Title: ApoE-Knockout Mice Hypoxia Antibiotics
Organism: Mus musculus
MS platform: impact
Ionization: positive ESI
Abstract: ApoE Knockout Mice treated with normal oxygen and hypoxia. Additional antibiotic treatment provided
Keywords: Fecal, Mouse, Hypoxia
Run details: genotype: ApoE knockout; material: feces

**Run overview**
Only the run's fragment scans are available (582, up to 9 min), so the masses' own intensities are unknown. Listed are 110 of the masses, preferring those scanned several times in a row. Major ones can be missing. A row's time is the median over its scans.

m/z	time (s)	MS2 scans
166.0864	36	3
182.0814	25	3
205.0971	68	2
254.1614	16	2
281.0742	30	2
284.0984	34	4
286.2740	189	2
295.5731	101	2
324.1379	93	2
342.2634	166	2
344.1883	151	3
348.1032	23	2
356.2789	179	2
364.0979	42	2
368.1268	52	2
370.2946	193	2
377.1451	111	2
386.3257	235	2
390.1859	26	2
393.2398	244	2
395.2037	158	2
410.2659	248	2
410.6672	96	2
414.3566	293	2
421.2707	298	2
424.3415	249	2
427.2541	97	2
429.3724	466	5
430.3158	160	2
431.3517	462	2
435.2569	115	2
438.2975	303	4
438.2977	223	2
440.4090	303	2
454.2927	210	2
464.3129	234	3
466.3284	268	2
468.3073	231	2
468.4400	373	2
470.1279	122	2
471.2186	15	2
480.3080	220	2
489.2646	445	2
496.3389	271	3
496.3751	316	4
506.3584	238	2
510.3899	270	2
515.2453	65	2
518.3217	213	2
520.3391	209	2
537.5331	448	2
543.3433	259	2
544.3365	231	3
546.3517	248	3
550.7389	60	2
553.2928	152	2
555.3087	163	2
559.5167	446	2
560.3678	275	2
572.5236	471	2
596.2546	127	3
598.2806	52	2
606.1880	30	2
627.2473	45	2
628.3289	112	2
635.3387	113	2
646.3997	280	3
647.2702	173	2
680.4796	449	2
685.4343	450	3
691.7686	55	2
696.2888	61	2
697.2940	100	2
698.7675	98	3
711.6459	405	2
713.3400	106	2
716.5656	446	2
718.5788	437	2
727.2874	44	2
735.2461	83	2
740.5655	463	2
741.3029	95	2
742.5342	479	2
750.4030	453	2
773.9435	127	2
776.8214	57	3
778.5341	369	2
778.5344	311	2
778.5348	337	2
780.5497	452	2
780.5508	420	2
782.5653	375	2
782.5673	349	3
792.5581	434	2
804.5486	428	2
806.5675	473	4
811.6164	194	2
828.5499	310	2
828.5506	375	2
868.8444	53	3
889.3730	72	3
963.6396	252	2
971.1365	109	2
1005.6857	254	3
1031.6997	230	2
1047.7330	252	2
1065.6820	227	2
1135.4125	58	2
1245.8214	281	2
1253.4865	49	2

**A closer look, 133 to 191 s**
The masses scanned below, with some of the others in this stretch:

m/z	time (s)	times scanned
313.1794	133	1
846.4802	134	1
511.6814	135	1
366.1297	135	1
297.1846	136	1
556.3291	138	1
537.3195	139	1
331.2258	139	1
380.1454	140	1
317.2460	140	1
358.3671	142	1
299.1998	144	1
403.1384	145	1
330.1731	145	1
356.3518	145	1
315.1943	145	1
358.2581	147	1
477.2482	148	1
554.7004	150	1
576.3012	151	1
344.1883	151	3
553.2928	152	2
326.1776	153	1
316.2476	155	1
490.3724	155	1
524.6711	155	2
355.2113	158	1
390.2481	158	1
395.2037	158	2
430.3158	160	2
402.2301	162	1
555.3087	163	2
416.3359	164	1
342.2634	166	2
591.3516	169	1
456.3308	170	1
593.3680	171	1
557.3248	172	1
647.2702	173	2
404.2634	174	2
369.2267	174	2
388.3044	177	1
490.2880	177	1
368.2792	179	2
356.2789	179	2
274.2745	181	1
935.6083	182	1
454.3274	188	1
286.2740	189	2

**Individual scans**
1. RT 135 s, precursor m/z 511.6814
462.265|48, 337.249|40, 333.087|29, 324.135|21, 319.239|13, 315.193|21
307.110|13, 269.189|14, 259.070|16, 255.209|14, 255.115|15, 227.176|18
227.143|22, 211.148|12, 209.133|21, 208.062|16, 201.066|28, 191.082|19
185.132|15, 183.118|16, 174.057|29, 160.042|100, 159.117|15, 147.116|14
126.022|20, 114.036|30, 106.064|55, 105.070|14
Low-mass fragments fit 159.117 C12H15+, 147.116 C11H15+, 105.070 C8H9+.

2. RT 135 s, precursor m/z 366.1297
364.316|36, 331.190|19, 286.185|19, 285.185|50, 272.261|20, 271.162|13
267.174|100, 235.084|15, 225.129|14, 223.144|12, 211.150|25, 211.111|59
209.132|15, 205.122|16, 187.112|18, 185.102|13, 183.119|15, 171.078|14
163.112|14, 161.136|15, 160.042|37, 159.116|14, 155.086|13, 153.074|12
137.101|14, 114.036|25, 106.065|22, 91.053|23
Low-mass fragments fit 163.112 C11H15O+, 159.116 C12H15+, 155.086 C12H11+, 106.065 C7H8N+. Formula candidates: C17H24N3O2S2+, score 0.10.

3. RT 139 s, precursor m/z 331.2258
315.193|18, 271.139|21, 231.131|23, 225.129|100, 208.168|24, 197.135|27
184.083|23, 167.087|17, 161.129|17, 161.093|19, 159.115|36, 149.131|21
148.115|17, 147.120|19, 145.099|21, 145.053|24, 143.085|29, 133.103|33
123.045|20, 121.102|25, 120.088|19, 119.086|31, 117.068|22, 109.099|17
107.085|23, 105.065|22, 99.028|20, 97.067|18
C21H31O3+; most likely C21H30O3 as [M+H]+. No structure assigned. Some main peaks are unassigned, so the spectrum may be mixed.

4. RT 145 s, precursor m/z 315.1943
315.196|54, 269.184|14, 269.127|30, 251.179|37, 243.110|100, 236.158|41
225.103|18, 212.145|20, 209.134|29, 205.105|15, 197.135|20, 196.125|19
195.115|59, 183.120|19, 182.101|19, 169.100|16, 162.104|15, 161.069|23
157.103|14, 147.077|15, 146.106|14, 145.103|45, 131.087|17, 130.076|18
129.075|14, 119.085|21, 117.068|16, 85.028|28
Ion formula C20H27O3+; adduct and structure open. Some main peaks are unassigned, so the spectrum may be mixed.

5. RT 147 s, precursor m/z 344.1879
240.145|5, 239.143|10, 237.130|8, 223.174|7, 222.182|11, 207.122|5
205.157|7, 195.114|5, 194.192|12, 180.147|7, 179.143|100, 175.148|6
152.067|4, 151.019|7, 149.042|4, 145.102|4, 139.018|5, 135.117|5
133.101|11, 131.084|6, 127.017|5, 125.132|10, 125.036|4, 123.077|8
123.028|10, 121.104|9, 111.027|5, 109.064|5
C17H30NO4S+; most likely C17H29NO4S as [M+H]+. No structure assigned.
Assigned peaks: 109.064 C7H9O+; 111.027 C6H7S+; 125.132 C9H17+; 133.101 C10H13+; 135.117 C10H15+; 145.102 C11H13+; 149.042 C9H9S+; 175.148 C13H19+; 179.143 C12H19O+; 194.192 C13H24N+; 205.157 C14H21O+; 237.130 C14H21OS+; 239.143 C17H19O+
Ranked candidates for C17H29NO4S [M+H]+: CCC12CC3CC(O)(C1)CC(C(=O)NCCS(=O)(=O)CC)(C3)C2: 15%; not listed: 85%

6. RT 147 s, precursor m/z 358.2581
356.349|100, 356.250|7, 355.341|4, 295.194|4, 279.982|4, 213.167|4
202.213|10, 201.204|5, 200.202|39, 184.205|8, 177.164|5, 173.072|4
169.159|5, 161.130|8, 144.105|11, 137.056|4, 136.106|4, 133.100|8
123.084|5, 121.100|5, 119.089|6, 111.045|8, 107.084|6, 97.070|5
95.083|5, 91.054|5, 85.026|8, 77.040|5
Best ion formula, uncertain: C19H36NO5+. This spectrum alone may not be enough to confirm it. Some main peaks are unassigned, so the spectrum may be mixed.

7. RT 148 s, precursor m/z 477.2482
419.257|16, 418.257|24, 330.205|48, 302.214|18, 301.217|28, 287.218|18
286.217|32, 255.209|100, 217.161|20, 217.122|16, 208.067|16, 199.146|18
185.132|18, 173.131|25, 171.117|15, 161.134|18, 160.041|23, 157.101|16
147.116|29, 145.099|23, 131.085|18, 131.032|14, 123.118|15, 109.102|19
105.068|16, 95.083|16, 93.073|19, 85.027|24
C26H37O8+; most likely C26H36O8 as [M+H]+. No structure assigned.
Assigned peaks: 85.027 C4H5O2+; 105.068 C8H9+; 109.102 C8H13+; 123.118 C9H15+; 131.085 C10H11+; 147.116 C11H15+; 157.101 C12H13+; 171.117 C13H15+; 173.131 C13H17+; 185.132 C14H17+; 217.122 C14H17O2+; 255.209 C19H27+; 301.217 C20H29O2+

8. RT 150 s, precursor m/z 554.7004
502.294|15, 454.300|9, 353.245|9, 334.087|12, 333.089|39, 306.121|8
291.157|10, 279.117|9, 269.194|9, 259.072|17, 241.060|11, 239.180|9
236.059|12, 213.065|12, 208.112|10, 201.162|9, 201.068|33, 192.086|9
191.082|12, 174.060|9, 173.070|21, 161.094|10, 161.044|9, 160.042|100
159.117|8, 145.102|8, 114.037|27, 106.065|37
Low-mass fragments fit 159.117 C12H15+, 145.102 C11H13+, 106.065 C7H8N+.

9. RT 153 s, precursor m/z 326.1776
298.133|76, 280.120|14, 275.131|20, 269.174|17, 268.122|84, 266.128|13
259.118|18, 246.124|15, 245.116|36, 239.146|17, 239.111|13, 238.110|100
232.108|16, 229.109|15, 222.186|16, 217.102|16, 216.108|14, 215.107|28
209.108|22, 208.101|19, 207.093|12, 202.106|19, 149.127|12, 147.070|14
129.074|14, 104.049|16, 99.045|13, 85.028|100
Best ion formula, uncertain: C17H28NO3S+. This ion alone may not settle the call. Some main peaks are unassigned, so the spectrum may be mixed.

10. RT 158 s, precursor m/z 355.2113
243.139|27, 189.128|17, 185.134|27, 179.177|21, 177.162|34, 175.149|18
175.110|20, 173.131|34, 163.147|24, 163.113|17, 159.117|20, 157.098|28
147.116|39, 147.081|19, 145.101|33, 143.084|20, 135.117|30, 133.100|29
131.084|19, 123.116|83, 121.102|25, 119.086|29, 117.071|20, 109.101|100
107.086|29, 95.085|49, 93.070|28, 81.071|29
Best ion formula, uncertain: C19H31O6+.
Assigned peaks: 81.071 C6H9+; 93.070 C7H9+; 95.085 C7H11+; 107.086 C8H11+; 109.101 C8H13+; 119.086 C9H11+; 121.102 C9H13+; 123.116 C9H15+; 131.084 C10H11+; 133.100 C10H13+; 135.117 C10H15+; 143.084 C11H11+; 145.101 C11H13+; 147.081 C10H11O+; 147.116 C11H15+; 159.117 C12H15+; 163.147 C12H19+; 173.131 C13H17+; 175.149 C13H19+; 177.162 C13H21+; 189.128 C13H17O+; 243.139 C16H19O2+

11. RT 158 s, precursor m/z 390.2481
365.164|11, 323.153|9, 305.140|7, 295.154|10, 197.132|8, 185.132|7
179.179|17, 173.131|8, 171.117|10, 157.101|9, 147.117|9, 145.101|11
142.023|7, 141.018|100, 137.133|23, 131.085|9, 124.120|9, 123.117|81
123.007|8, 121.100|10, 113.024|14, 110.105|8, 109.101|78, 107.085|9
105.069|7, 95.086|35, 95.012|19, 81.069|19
C19H36NO7+; most likely C19H32O7 as [M+NH4]+. No structure assigned.
Assigned peaks: 81.069 C6H9+; 95.012 C5H3O2+; 95.086 C7H11+; 105.069 C8H9+; 107.085 C8H11+; 109.101 C8H13+; 113.024 C5H5O3+; 121.100 C9H13+; 123.117 C9H15+; 131.085 C10H11+; 137.133 C10H17+; 141.018 C6H5O4+; 145.101 C11H13+; 147.117 C11H15+; 157.101 C12H13+; 171.117 C13H15+; 173.131 C13H17+; 179.179 C13H23+; 185.132 C14H17+; 197.132 C15H17+; 295.154 C16H23O5+

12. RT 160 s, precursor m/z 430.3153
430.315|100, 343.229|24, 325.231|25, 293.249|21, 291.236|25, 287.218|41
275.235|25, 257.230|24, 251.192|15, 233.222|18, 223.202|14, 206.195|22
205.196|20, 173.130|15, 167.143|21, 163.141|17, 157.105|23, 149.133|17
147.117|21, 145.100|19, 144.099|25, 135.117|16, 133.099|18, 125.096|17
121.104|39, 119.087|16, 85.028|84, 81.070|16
Ion formula C23H44NO6+; adduct and structure open. This scan alone may not settle the call.

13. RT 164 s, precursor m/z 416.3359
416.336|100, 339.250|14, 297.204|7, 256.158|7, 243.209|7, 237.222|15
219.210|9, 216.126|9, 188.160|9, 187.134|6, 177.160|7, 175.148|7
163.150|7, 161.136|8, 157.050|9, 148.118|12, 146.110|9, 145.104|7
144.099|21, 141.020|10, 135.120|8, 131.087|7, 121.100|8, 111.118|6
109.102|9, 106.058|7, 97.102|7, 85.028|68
Best ion formula, uncertain: C23H46NO5+.
Assigned peaks: 85.028 C4H5O2+; 97.102 C7H13+; 109.102 C8H13+; 121.100 C9H13+; 131.087 C10H11+; 157.050 C7H9O4+; 175.148 C13H19+; 219.210 C16H27+; 237.222 C16H29O+; 339.250 C20H35O4+; 416.336 C23H46NO5+ (precursor)

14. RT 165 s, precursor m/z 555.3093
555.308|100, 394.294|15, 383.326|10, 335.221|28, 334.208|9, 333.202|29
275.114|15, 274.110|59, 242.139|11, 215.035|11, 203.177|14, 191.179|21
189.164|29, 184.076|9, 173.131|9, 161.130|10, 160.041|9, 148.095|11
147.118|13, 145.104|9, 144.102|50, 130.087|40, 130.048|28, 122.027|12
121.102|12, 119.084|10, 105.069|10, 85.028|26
Best ion formula, uncertain: C28H47N2O7S+. This scan alone may not settle the call.
Assigned peaks: 85.028 C4H5O2+; 105.069 C8H9+; 119.084 C9H11+; 121.102 C9H13+; 122.027 C3H8NO2S+; 130.048 C5H8NO3+; 144.102 C7H14NO2+; 147.118 C11H15+; 173.131 C13H17+; 184.076 C12H10NO+; 189.164 C14H21+; 191.179 C14H23+; 203.177 C15H23+; 215.035 C12H7O4+; 242.139 C12H20NO4+; 274.110 C12H20NO4S+; 333.202 C15H29N2O6+; 383.326 C22H43N2O3+; 394.294 C23H40NO4+; 555.308 C28H47N2O7S+ (precursor)

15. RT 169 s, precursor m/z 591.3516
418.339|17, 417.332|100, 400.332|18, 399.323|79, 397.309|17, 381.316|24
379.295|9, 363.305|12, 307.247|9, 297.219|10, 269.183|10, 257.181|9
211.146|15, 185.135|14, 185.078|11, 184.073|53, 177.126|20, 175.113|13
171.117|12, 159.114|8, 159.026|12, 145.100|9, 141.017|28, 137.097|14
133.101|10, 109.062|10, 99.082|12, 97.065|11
Low-mass fragments fit 171.117 C13H15+, 137.097 C9H13O+, 133.101 C10H13+.

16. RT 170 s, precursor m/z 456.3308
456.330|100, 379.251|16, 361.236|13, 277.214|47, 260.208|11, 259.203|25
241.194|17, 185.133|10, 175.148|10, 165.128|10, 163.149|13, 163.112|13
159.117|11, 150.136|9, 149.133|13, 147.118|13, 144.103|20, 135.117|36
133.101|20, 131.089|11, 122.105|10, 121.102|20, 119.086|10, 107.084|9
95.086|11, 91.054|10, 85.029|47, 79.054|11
Best ion formula, uncertain: C25H46NO6+.
Assigned peaks: 79.054 C6H7+; 85.029 C4H5O2+; 91.054 C7H7+; 95.086 C7H11+; 119.086 C9H11+; 121.102 C9H13+; 133.101 C10H13+; 135.117 C10H15+; 149.133 C11H17+; 159.117 C12H15+; 163.112 C11H15O+; 163.149 C12H19+; 165.128 C11H17O+; 175.148 C13H19+; 185.133 C14H17+; 241.194 C18H25+; 277.214 C18H29O2+; 361.236 C22H33O4+; 456.330 C25H46NO6+ (precursor)

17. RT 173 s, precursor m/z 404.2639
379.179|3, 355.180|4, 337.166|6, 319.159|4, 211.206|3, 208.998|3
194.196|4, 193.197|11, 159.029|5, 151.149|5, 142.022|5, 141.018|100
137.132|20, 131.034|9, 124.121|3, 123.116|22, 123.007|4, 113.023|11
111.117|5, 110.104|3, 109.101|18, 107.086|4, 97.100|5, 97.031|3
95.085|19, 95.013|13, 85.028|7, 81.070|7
C20H38NO7+; most likely C20H34O7 as [M+NH4]+. No structure assigned. This scan alone may not settle the call.
Assigned peaks: 81.070 C6H9+; 85.028 C4H5O2+; 95.013 C5H3O2+; 95.085 C7H11+; 97.100 C7H13+; 109.101 C8H13+; 111.117 C8H15+; 113.023 C5H5O3+; 123.116 C9H15+; 131.034 C5H7O4+; 137.132 C10H17+; 141.018 C6H5O4+; 159.029 C6H7O5+
Ranked candidates for C20H34O7 [M+NH4]+: CCCCCCCCCCCCCC(=O)OCC(O)C1OC(=O)C(O)=C1O: 9%; CCCCCCCCCCCCCC(=O)OCC(O)C1OC(=O)C(O)C1=O: 4%; CCCCCCCCCCCCOC1=C(O)C(C(O)COC(C)=O)OC1=O: 4%; not listed: 83%

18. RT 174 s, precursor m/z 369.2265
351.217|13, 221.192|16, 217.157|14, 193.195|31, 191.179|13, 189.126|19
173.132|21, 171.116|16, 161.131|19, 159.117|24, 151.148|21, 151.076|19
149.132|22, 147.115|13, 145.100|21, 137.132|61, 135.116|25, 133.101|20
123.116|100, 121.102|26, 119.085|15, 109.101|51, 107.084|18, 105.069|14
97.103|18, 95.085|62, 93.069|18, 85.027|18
C20H33O6+; most likely C20H32O6 as [M+H]+. No structure assigned. This scan alone may not settle the call.
Assigned peaks: 85.027 C4H5O2+; 93.069 C7H9+; 95.085 C7H11+; 105.069 C8H9+; 107.084 C8H11+; 109.101 C8H13+; 119.085 C9H11+; 121.102 C9H13+; 123.116 C9H15+; 133.101 C10H13+; 135.116 C10H15+; 137.132 C10H17+; 145.100 C11H13+; 147.115 C11H15+; 149.132 C11H17+; 151.076 C9H11O2+; 151.148 C11H19+; 159.117 C12H15+; 161.131 C12H17+; 171.116 C13H15+; 173.132 C13H17+; 189.126 C13H17O+; 191.179 C14H23+; 193.195 C14H25+; 217.157 C15H21O+; 351.217 C20H31O5+

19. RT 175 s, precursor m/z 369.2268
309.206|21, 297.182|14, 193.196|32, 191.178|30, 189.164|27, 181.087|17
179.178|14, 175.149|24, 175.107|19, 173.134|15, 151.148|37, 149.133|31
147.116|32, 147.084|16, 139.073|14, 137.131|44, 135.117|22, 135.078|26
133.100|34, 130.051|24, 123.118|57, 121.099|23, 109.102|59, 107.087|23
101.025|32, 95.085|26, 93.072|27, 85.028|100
Best ion formula, uncertain: C20H33O6+.
Assigned peaks: 85.028 C4H5O2+; 95.085 C7H11+; 109.102 C8H13+; 123.118 C9H15+; 133.100 C10H13+; 135.117 C10H15+; 137.131 C10H17+; 147.116 C11H15+; 149.133 C11H17+; 151.148 C11H19+; 175.149 C13H19+; 179.178 C13H23+; 181.087 C10H13O3+; 189.164 C14H21+; 191.178 C14H23+; 193.196 C14H25+; 297.182 C20H25O2+; 309.206 C18H29O4+

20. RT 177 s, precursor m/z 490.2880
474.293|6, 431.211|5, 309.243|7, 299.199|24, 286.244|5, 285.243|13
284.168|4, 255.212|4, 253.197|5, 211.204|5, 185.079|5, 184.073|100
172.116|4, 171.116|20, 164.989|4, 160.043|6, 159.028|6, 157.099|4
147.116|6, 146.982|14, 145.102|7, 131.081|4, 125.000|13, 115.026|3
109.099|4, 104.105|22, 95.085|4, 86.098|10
Ion formula C22H46NNaO7P+; adduct and structure open. This scan alone may not settle the call.
Assigned peaks: 95.085 C7H11+; 104.105 C5H14NO+; 145.102 C11H13+; 146.982 C2H5NaO4P+; 147.116 C11H15+; 171.116 C13H15+; 211.204 C14H27O+; 285.243 C17H33O3+; 309.243 C19H33O3+

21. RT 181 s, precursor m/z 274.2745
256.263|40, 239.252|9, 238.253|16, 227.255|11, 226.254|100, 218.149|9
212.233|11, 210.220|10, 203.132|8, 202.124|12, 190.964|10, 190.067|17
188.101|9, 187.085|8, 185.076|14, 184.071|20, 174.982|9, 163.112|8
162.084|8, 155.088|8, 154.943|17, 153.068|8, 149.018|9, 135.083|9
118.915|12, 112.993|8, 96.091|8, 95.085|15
Best ion formula, uncertain: C16H36NO2+.
Assigned peaks: 95.085 C7H11+; 210.220 C14H28N+; 226.254 C15H32N+; 238.253 C16H32N+; 256.263 C16H34NO+

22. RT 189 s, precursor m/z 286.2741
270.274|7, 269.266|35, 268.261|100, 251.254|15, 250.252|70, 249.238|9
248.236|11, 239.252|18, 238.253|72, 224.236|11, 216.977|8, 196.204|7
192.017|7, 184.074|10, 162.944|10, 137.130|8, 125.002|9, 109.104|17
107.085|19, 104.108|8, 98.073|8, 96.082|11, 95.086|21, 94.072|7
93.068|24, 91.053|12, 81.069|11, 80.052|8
C17H36NO2+; most likely C17H35NO2 as [M+H]+. No structure assigned.
Assigned peaks: 81.069 C6H9+; 91.053 C7H7+; 95.086 C7H11+; 104.108 C5H14NO+; 107.085 C8H11+; 196.204 C13H26N+; 224.236 C15H30N+; 238.253 C16H32N+; 250.252 C17H32N+; 268.261 C17H34NO+

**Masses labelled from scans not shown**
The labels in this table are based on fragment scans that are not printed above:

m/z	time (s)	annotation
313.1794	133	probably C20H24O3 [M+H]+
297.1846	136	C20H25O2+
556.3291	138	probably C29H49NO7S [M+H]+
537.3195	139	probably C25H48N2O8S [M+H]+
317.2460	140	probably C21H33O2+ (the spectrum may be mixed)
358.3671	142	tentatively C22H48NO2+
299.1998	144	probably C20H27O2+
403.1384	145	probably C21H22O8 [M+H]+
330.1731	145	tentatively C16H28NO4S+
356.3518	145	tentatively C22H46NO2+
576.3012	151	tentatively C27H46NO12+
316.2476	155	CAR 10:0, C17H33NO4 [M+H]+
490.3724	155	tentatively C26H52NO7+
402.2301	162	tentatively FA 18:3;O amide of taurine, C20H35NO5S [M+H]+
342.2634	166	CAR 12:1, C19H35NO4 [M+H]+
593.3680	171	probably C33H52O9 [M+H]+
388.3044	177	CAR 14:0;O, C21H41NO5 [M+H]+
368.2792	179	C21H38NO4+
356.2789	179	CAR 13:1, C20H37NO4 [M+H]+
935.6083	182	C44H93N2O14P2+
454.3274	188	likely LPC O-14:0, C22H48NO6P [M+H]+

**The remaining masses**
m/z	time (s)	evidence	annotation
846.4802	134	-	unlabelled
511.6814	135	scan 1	unlabelled
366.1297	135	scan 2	unlabelled
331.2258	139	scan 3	probably C21H30O3 [M+H]+ (the spectrum may be mixed)
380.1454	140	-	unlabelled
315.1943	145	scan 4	probably C20H27O3+ (the spectrum may be mixed)
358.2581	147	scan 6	tentatively C19H36NO5+ (the spectrum may be mixed)
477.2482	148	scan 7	probably C26H36O8 [M+H]+
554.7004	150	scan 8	unlabelled
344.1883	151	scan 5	probably C17H29NO4S [M+H]+
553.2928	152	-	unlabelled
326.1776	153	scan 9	tentatively C17H28NO3S+ (the spectrum may be mixed)
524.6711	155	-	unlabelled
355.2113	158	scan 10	tentatively C19H31O6+
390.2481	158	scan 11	probably C19H32O7 [M+NH4]+
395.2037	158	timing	probably [M+Na]+ of the molecule that gives 390.2481 (C19H32O7)
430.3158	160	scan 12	probably C23H44NO6+
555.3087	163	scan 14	tentatively C28H47N2O7S+
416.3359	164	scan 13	tentatively C23H46NO5+
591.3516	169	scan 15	unlabelled
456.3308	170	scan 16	tentatively C25H46NO6+
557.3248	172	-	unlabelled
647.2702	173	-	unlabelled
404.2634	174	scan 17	probably C20H34O7 [M+NH4]+
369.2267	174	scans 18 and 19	probably C20H32O6 [M+H]+
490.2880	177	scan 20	probably C22H46NNaO7P+
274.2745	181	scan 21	tentatively C16H36NO2+
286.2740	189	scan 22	probably C17H35NO2 [M+H]+

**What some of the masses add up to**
- At 158 s, 2 masses probably come from one molecule, C19H32O7: 390.2481 [M+NH4]+ and 395.2037 [M+Na]+.